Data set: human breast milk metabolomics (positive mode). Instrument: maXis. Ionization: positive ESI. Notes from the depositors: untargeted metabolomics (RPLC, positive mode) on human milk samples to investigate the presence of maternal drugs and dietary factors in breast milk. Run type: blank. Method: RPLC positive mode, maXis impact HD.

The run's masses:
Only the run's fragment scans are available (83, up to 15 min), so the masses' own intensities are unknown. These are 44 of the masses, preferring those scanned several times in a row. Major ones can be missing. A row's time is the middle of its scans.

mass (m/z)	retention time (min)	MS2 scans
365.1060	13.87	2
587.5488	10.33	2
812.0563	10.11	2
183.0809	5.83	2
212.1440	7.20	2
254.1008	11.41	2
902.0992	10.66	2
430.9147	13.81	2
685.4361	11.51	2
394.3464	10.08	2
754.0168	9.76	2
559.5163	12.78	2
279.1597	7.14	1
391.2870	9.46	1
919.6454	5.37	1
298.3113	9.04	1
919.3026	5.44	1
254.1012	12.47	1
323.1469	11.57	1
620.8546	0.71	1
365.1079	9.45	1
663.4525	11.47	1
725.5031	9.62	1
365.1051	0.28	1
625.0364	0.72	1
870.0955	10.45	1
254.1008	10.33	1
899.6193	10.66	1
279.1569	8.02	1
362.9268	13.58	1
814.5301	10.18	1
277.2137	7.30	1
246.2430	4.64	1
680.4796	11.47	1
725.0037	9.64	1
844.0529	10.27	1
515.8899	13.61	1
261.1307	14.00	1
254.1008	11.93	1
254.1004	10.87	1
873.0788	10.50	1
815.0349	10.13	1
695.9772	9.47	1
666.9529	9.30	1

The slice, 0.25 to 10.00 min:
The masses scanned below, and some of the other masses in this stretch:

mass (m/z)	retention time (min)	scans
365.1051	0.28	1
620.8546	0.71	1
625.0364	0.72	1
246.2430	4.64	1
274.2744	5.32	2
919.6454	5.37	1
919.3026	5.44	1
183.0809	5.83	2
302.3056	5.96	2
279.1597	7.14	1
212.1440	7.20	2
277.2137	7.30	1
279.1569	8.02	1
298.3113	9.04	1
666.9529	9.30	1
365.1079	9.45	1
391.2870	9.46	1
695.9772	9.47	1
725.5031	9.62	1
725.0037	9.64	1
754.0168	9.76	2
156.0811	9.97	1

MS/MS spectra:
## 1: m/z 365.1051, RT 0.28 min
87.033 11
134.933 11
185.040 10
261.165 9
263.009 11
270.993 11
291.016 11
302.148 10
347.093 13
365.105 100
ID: Tentative composition C12H22NaO11+. This scan alone may not settle the call.

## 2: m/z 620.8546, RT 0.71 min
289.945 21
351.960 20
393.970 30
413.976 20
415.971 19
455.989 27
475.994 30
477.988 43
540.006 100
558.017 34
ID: Likely inorganic or metal-containing ion. Estimated probability 0.80.

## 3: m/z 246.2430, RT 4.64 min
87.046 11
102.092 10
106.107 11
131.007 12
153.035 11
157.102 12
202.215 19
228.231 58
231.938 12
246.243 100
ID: Tentative composition C14H32NO2+.

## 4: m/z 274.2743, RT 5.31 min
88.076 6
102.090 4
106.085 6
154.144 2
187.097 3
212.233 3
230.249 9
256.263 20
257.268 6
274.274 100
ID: Ion formula C16H36NO2+; adduct and structure open. Estimated probability 0.96.
Candidates, with the chance of each:
  0.24 Palmitic acid, CCCCCCCCCCCCCCCC(=O)O as [M+NH4]+
  0.14 Lauryldiethanolamine, CCCCCCCCCCCCN(CCO)CCO as [M+H]+
  0.62 other
Assigned peaks:
  m/z 88.076 C4H10NO+
  m/z 106.085 C4H12NO2+
  m/z 230.249 C14H32NO+ loss of C2H4O
  m/z 256.263 C16H34NO+ loss of H2O
  m/z 274.274 C16H36NO2+ (precursor)

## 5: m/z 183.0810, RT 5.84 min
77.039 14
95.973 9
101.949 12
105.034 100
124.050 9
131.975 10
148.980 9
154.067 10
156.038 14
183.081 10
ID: Tentatively Benzophenone, O=C(c1ccccc1)c1ccccc1 (C13H10O, [M+H]+). Estimated probability 0.56. Class: Benzene and substituted derivatives.
Candidates for C13H10O [M+H]+, with the chance of each:
  0.56 Benzophenone, O=C(c1ccccc1)c1ccccc1
  0.44 other
Assigned peaks:
  m/z 77.039 C6H5+
  m/z 105.034 C7H5O+ loss of C6H6

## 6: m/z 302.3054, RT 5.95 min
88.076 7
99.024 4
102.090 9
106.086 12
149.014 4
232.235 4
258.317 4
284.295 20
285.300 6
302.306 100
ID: Ion formula C18H40NO2+; adduct and structure open.

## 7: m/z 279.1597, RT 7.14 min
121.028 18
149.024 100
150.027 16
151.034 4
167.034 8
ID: C16H23O4+; most likely C16H22O4 as [M+H]+. No structure assigned. Estimated probability 0.81. Class: Benzene and substituted derivatives. This scan alone may not settle the call.
Candidates for C16H22O4 [M+H]+, with the chance of each:
  0.09 Diisobutyl phthalate, CC(C)COC(=O)c1ccccc1C(=O)OCC(C)C
  0.04 MEHP, CCCCC(CC)COC(=O)c1ccccc1C(=O)O
  0.87 other
Assigned peaks:
  m/z 121.028 C7H5O2+
  m/z 149.024 C8H5O3+
  m/z 167.034 C8H7O4+

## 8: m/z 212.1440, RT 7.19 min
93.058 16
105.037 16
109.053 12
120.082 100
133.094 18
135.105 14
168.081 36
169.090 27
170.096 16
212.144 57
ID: C15H18N+; most likely C15H17N as [M+H]+. No structure assigned. Estimated probability 0.81.
Candidates for C15H17N [M+H]+, with the chance of each:
  0.25 N-phenyl-4-propan-2-ylaniline, CC(C)c1ccc(Nc2ccccc2)cc1
  0.75 other
Assigned peaks:
  m/z 120.082 C8H10N+ loss of C7H8
  m/z 168.081 C12H10N+ loss of C3H8
  m/z 170.096 C12H12N+ loss of C3H6
  m/z 212.144 C15H18N+ (precursor)

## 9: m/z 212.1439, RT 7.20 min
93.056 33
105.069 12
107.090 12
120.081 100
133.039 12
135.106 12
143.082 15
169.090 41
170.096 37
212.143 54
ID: C15H18N+; most likely C15H17N as [M+H]+. No structure assigned. Estimated probability 0.95.
Assigned peaks:
  m/z 105.069 C8H9+
  m/z 120.081 C8H10N+ loss of C7H8
  m/z 170.096 C12H12N+ loss of C3H6
  m/z 212.143 C15H18N+ (precursor)

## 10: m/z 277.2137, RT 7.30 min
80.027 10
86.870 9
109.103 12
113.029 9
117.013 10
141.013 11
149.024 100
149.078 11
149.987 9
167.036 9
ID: Tentative composition C18H29O2+. This scan alone may not settle the call. Much of the strong signal is not assigned to this ion.

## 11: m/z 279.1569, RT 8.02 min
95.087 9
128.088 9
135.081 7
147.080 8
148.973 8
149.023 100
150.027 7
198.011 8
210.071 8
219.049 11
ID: C16H23O4+; most likely C16H22O4 as [M+H]+. No structure assigned. This scan alone may not settle the call. Estimated probability 0.82.
Candidates for C16H22O4 [M+H]+, with the chance of each:
  0.05 Octyl hydrogen phthalate, CCCCCCCCOC(=O)c1ccccc1C(=O)O
  0.04 Diisobutyl phthalate, CC(C)COC(=O)c1ccccc1C(=O)OCC(C)C
  0.03 Dibutyl phthalate, CCCCOC(=O)c1ccccc1C(=O)OCCCC
  0.88 other
Assigned peaks:
  m/z 135.081 C9H11O+
  m/z 147.080 C10H11O+
  m/z 149.023 C8H5O3+

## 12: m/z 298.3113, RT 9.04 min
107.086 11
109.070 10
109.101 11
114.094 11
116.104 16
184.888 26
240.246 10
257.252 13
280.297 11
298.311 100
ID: Tentative composition C19H40NO+.

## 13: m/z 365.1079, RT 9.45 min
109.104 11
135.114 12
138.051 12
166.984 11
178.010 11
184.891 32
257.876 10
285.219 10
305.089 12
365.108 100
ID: Neutral losses: C2H4O2 to 305.089. Formula: undetermined. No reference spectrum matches.

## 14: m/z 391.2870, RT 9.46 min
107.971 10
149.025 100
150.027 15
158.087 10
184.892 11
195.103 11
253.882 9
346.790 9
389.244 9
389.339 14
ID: C24H39O4+; most likely C24H38O4 as [M+H]+. No structure assigned. Estimated probability 0.84. Class: Benzene and substituted derivatives. This scan alone may not settle the call.
Assigned peaks:
  m/z 149.025 C8H5O3+
  m/z 195.103 C11H15O3+

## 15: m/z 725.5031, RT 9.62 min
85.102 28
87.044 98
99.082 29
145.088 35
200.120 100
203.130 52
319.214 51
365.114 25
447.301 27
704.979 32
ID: Fragments with one fitting formula: 87.044 C4H7O2+, 85.102 C6H13+. Formula: undetermined. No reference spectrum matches.

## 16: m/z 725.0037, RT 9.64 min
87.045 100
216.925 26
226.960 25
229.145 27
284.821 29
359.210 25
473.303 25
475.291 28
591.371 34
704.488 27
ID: Fragments with one fitting formula: 87.045 C4H7O2+. Formula: undetermined. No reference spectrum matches.

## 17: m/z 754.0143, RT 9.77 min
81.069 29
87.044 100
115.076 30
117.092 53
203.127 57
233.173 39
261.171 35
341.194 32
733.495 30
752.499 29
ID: Fragments with one fitting formula: 87.044 C4H7O2+. Formula: undetermined. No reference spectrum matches.

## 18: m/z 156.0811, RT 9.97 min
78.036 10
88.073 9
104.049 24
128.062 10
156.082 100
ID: C11H10N+; most likely C11H9N as [M+H]+. No structure assigned. Estimated probability 0.90.
Candidates for C11H9N [M+H]+, with the chance of each:
  0.30 4-phenylpyridine, c1ccc(-c2ccncc2)cc1
  0.10 4-phenyl-1H-pyridine, C1=CNC=CC=1c1ccccc1
  0.08 2-Phenylpyridine, c1ccc(-c2ccccn2)cc1
  0.52 other
Assigned peaks:
  m/z 104.049 C7H6N+ loss of C4H4
  m/z 156.082 C11H10N+ (precursor)

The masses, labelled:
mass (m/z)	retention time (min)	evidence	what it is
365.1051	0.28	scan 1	tentatively C12H22NaO11+
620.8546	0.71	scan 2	probably an inorganic or metal-containing ion
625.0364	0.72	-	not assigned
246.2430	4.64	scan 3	tentatively C14H32NO2+
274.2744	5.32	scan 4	C16H36NO2+
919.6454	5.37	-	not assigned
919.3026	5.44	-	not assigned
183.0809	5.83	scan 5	tentatively Benzophenone, C13H10O [M+H]+, usually a lab contaminant
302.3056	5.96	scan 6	probably C18H40NO2+
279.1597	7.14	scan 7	probably C16H22O4 [M+H]+
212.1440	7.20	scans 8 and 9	probably C15H17N [M+H]+
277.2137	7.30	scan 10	tentatively C18H29O2+ (the spectrum may be mixed)
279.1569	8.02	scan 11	probably C16H22O4 [M+H]+
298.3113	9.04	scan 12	tentatively C19H40NO+
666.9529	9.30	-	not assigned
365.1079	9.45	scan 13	not assigned
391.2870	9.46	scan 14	probably C24H38O4 [M+H]+
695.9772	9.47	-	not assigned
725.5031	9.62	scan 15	not assigned
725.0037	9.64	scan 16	not assigned
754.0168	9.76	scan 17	not assigned
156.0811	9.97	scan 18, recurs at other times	probably C11H9N [M+H]+ (perhaps background, or a peak's tail)